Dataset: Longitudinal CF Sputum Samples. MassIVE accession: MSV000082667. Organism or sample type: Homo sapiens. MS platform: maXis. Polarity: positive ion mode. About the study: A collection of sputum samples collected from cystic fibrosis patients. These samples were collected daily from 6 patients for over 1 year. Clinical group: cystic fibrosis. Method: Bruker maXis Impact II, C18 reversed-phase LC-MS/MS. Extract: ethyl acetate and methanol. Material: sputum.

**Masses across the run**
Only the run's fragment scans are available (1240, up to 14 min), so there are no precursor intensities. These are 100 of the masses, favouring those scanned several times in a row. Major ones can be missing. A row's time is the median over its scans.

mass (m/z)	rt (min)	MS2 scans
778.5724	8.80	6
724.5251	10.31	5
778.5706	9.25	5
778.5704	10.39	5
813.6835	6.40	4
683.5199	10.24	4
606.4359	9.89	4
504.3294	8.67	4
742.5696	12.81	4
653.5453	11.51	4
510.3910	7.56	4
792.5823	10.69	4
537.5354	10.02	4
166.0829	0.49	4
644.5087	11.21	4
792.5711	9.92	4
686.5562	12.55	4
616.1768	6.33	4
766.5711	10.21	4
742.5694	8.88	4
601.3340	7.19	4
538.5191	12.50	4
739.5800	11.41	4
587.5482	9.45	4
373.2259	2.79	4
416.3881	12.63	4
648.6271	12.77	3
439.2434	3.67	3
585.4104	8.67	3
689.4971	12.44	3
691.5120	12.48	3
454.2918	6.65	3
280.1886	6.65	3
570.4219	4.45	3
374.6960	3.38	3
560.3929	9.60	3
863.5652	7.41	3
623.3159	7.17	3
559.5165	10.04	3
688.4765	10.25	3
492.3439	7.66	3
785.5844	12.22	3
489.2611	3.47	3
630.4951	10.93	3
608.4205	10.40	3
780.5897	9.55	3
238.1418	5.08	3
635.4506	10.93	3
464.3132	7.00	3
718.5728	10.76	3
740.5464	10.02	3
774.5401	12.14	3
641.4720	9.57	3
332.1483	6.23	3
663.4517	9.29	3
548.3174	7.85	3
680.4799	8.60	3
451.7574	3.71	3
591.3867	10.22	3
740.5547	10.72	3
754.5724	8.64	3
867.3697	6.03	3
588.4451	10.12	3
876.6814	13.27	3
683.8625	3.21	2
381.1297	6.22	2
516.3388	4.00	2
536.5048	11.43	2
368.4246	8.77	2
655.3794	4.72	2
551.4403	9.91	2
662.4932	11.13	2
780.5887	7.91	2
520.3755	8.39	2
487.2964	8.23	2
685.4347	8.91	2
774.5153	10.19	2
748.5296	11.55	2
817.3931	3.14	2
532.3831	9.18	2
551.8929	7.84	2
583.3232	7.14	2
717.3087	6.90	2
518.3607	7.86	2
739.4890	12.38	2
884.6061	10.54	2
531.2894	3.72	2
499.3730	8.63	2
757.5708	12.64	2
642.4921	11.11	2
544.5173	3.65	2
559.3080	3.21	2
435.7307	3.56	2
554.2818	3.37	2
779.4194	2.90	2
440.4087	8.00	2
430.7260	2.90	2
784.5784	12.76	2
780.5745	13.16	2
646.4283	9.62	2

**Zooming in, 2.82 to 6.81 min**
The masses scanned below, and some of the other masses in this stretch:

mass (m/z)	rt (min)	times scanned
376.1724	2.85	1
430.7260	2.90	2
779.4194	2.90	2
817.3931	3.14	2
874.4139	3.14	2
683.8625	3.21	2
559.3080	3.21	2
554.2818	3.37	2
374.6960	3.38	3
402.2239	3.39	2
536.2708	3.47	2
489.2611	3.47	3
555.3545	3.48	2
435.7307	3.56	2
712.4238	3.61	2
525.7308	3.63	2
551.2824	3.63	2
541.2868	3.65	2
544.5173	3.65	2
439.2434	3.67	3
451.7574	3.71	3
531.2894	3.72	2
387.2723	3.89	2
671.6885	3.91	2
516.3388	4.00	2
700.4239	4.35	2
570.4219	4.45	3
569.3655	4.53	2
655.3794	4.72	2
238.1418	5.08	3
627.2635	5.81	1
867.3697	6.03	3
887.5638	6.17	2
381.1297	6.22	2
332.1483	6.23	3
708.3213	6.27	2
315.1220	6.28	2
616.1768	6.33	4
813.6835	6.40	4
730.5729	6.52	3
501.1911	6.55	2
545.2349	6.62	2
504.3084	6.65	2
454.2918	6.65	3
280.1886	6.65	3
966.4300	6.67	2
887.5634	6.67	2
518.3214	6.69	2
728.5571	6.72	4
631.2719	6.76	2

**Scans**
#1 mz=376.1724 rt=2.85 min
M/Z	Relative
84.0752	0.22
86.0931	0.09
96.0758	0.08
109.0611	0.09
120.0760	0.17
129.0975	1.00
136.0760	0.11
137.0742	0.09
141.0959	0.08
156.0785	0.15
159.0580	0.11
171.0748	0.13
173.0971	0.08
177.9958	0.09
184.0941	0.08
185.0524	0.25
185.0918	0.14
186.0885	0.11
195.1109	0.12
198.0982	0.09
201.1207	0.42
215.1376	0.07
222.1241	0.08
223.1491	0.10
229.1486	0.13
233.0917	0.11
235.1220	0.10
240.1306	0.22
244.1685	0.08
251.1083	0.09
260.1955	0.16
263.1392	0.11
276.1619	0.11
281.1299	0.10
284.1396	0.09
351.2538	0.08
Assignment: Ion formula probably C15H26N3O8+. The call may need more than this one scan.

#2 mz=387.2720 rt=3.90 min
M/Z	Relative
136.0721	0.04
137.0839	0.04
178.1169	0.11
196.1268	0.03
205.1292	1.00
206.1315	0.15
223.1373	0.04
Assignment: Ion formula C20H36N4NaO2+; adduct and structure open. (p = 0.98).
Annotated peaks: 205.1292 = C10H18N2NaO+

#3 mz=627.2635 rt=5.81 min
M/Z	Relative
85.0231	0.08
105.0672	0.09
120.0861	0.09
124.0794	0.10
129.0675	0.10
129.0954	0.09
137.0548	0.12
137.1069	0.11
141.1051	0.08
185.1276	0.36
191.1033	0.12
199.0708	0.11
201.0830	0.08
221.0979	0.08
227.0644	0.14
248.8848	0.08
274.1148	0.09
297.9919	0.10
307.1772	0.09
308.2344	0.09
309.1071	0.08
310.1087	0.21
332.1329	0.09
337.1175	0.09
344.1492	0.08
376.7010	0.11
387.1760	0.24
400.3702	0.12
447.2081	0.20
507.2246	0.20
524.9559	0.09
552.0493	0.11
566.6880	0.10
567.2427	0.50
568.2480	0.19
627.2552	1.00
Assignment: Neutral losses: C2H4O2 to 567.2427. Small ions: 137.1069 C8H13N2+. Formula: undetermined. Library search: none.

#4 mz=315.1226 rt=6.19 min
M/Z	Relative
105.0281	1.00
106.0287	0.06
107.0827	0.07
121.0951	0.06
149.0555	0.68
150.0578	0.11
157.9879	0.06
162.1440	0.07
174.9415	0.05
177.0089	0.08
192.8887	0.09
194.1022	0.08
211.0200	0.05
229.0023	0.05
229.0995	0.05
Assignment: Likely Diethylene glycol dibenzoate, O=C(OCCOCCOC(=O)c1ccccc1)c1ccccc1 (C18H18O5, [M+H]+). Much of the strong signal is not assigned to this ion.

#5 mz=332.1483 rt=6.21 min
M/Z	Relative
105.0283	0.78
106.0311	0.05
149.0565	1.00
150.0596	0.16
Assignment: Elutes with scan 4, and the two masses fit one molecule, C18H18O5, as [M+H]+ there and [M+NH4]+ here. That would make the ion C18H22NO5+.

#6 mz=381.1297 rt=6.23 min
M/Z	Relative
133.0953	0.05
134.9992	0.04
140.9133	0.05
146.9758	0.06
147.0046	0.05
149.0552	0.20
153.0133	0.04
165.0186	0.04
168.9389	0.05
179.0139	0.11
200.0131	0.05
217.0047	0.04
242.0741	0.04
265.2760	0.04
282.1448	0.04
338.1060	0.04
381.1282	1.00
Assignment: Ion formula probably C20H22NaO6+.

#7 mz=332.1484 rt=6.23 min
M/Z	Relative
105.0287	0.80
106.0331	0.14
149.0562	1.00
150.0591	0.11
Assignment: Appears at about the same time as scan 4, and together they fit one molecule, C18H18O5, as [M+H]+ there and [M+NH4]+ here. So this ion is probably C18H22NO5+.

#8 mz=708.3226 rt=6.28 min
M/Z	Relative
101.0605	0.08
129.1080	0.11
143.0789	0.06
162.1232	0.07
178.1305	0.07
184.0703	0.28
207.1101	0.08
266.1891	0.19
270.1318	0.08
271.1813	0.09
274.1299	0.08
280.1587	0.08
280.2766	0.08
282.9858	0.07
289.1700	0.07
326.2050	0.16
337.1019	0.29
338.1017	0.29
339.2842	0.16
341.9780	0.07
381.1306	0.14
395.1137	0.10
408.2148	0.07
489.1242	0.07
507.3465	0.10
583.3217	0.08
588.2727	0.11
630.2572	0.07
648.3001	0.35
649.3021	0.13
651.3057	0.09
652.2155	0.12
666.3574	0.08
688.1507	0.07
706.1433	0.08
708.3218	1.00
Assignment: Neutral losses: C2H4O2 to 648.3001. Small ions: 101.0605 C5H9O2+. Formula: undetermined. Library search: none.

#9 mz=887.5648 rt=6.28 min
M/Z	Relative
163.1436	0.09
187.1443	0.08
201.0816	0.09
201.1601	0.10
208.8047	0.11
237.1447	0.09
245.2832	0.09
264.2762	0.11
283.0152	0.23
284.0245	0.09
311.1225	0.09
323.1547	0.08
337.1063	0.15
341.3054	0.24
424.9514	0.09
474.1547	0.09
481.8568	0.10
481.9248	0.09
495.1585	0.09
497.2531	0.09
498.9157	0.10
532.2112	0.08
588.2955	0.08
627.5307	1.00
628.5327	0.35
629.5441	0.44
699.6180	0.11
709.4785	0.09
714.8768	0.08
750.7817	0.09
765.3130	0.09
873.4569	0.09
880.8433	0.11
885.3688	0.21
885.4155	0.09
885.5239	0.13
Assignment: Probably PI 38:4, C47H83O13P, as [M+H]+. (p = 0.75).
Annotated peaks: 283.0152 = C15H8O4P+; 311.1225 = C12H24O7P+; 341.3054 = C21H41O3+; 495.1585 = C20H32O12P+; 497.2531 = C22H42O10P+; 627.5307 = C41H71O4+; 709.4785 = C40H70O8P+

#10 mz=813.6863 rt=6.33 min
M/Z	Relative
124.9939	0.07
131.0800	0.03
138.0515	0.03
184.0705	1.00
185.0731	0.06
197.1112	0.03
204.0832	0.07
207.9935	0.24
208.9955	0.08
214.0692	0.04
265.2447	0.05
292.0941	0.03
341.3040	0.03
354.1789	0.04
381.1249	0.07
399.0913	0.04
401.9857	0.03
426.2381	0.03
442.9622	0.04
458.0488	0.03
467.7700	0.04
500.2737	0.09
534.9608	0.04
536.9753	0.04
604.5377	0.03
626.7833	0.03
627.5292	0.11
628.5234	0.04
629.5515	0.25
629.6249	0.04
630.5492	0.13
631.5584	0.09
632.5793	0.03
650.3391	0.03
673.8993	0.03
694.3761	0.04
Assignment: Ion formula probably C47H94N2O6P+.

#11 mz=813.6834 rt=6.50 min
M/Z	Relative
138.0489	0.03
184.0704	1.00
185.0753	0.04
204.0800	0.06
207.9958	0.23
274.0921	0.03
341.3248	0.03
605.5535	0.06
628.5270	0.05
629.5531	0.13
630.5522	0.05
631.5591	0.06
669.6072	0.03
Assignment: Ion formula C47H94N2O6P+; adduct and structure open.

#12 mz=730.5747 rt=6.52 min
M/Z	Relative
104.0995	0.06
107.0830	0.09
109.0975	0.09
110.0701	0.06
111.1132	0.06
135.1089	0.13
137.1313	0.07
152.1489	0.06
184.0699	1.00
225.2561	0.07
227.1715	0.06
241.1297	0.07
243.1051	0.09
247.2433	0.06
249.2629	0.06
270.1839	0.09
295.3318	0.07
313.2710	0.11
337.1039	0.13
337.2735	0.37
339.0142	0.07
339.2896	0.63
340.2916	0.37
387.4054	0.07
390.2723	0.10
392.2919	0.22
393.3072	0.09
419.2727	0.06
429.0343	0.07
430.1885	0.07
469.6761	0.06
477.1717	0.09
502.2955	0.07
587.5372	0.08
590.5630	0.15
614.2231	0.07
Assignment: Ion formula probably C41H81NO7P+.

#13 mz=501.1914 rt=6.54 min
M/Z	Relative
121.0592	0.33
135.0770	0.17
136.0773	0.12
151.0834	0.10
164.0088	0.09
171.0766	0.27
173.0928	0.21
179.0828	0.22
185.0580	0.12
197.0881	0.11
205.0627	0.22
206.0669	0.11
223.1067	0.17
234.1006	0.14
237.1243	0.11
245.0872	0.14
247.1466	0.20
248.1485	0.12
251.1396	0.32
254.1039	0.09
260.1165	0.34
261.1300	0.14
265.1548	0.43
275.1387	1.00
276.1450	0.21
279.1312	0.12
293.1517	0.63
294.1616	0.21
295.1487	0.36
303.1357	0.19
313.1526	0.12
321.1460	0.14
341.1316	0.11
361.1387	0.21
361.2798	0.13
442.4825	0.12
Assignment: Ion formula C25H32F3O5S+; adduct and structure open. A better scan would help confirm this. Much of the strong signal is not assigned to this ion.

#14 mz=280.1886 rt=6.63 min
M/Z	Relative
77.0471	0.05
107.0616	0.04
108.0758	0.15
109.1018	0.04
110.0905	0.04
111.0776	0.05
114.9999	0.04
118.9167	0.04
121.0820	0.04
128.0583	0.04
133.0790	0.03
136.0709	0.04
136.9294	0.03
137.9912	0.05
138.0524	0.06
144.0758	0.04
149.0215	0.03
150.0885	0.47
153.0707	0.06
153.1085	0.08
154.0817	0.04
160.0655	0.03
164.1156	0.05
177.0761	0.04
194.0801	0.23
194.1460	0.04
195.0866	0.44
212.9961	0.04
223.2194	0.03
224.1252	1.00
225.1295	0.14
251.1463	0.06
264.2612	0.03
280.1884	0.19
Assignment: Ion formula probably C16H26NO3+. A better scan would help confirm this. Much of the strong signal is not assigned to this ion.

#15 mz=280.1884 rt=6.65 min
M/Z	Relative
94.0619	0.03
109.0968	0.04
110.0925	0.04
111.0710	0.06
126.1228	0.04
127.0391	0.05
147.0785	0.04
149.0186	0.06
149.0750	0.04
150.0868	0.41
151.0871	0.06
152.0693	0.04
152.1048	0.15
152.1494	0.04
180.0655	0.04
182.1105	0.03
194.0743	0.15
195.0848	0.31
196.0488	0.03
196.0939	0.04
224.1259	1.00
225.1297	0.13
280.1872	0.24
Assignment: Ion formula C16H26NO3+; adduct and structure open. A better scan would help confirm this.

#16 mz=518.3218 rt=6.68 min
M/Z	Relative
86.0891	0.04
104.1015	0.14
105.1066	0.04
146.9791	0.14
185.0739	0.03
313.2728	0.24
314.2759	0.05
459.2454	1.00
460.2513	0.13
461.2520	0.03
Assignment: Probably LPC 16:0, C24H50NO7P, as [M+Na]+. (p = 0.83).
Annotated peaks: 313.2728 = C19H37O3+; 459.2454 = C21H41NaO7P+ (loss of C3H9N)

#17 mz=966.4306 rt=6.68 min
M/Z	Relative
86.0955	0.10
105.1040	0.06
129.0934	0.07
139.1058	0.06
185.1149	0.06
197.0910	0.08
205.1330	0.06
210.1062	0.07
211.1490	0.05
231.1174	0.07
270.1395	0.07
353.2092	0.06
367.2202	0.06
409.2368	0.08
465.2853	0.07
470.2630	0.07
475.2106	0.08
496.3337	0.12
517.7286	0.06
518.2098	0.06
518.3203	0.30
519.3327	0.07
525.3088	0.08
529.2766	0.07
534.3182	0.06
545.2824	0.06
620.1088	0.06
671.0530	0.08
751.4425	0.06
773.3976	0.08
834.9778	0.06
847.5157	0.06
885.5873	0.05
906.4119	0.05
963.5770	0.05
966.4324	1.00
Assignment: Neutral losses: C2H4O2 to 906.4119. Small ions: 86.0955 C5H12N+. Often a marker: 86.0955 (leucine or isoleucine immonium); isomers are possible. Formula: undetermined. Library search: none.

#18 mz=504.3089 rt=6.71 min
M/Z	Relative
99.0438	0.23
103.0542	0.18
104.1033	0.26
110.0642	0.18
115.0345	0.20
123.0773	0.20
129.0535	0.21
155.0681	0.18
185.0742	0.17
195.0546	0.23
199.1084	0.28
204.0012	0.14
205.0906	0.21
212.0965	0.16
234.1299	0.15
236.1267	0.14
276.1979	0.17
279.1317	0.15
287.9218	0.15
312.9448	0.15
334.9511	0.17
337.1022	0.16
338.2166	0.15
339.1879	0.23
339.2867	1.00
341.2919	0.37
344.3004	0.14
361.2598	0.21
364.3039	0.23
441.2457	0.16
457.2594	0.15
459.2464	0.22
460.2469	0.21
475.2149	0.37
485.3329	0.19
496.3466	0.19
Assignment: Ion formula C25H47NO7P+; adduct and structure open. A better scan would help confirm this.

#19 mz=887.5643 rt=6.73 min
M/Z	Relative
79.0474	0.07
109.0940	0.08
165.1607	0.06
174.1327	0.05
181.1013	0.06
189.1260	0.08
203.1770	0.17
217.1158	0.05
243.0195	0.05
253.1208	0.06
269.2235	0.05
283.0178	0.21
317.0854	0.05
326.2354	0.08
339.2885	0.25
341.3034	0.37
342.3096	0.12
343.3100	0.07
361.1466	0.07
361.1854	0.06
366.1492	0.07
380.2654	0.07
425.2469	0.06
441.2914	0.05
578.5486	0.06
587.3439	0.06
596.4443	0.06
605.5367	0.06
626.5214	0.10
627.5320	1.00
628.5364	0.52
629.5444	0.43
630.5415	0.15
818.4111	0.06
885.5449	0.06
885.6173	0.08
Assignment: Probably PI 38:4, C47H83O13P, as [M+H]+. (p = 0.75).
Annotated peaks: 181.1013 = C14H13+; 189.1260 = C13H17O+; 203.1770 = C15H23+; 243.0195 = C13H8O3P+; 269.2235 = C20H29+; 317.0854 = C13H17O9+; 339.2885 = C21H39O3+; 341.3034 = C21H41O3+; 361.1466 = C16H25O9+; 361.1854 = C17H29O8+; 627.5320 = C41H71O4+

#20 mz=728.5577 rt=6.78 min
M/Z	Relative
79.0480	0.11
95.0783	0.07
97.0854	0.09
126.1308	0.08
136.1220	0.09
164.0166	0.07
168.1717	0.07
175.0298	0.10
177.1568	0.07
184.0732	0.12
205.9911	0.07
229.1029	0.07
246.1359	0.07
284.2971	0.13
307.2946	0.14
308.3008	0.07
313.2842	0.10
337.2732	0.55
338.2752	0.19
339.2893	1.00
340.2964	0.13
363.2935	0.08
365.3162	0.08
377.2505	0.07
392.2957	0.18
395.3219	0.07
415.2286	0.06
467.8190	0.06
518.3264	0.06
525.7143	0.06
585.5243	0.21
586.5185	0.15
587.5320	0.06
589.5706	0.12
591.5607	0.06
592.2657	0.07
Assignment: Ion formula probably C41H79NO7P+. (p = 0.75). Likely class: Glycerophospholipids.
Annotated peaks: 337.2732 = C21H37O3+; 339.2893 = C21H39O3+; 392.2957 = C27H38NO+; 518.3264 = C26H49NO7P+; 585.5243 = C39H69O3+; 586.5185 = C38H68NO3+

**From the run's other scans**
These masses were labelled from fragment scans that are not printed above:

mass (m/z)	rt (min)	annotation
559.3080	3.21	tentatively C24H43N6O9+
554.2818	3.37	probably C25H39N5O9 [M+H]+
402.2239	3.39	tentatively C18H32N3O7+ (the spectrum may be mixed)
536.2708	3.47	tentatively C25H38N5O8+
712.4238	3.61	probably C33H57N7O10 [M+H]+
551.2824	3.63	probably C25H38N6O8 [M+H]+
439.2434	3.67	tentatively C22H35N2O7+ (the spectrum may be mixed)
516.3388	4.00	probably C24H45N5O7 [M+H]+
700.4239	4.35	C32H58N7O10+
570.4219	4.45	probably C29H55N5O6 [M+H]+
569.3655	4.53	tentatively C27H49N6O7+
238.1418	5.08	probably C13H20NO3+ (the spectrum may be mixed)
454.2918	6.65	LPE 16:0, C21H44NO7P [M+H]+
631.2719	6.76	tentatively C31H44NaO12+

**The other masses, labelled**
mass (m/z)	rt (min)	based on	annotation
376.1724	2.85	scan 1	tentatively C15H26N3O8+
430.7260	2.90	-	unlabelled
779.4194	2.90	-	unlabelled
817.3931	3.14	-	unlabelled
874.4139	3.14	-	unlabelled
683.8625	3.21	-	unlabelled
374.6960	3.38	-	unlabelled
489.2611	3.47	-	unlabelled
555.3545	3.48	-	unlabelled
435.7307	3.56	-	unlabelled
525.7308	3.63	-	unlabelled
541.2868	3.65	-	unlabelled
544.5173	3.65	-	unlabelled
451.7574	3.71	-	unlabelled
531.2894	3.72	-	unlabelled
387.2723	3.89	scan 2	C20H36N4NaO2+
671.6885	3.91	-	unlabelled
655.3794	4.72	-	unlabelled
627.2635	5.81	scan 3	unlabelled
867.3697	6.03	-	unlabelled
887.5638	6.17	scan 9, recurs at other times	likely PI 38:4, C47H83O13P [M+H]+ (perhaps background, or a peak's tail)
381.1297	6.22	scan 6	tentatively C20H22NaO6+
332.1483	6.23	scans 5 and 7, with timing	probably [M+NH4]+ of the molecule that gives 315.1220 (likely Diethylene glycol dibenzoate), usually a lab contaminant
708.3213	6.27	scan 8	unlabelled
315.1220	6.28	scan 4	likely Diethylene glycol dibenzoate, C18H18O5 [M+H]+ (the spectrum may be mixed), usually a lab contaminant
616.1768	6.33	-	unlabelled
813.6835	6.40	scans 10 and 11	tentatively C47H94N2O6P+
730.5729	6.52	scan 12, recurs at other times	tentatively C41H81NO7P+ (perhaps background, or a peak's tail)
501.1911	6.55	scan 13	probably C25H32F3O5S+ (the spectrum may be mixed)
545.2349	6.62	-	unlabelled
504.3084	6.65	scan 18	probably C25H47NO7P+
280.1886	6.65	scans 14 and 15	tentatively C16H26NO3+ (the spectrum may be mixed)
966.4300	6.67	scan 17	unlabelled
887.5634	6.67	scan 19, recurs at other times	likely PI 38:4, C47H83O13P [M+H]+ (perhaps background, or a peak's tail)
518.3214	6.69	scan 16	likely LPC 16:0, C24H50NO7P [M+Na]+
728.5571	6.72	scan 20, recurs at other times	tentatively C41H79NO7P+ (perhaps background, or a peak's tail)

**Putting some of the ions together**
- At 6.28 min, 2 masses probably come from one molecule, likely Diethylene glycol dibenzoate (C18H18O5), usually a lab contaminant: 315.1220 [M+H]+ and 332.1483 [M+NH4]+.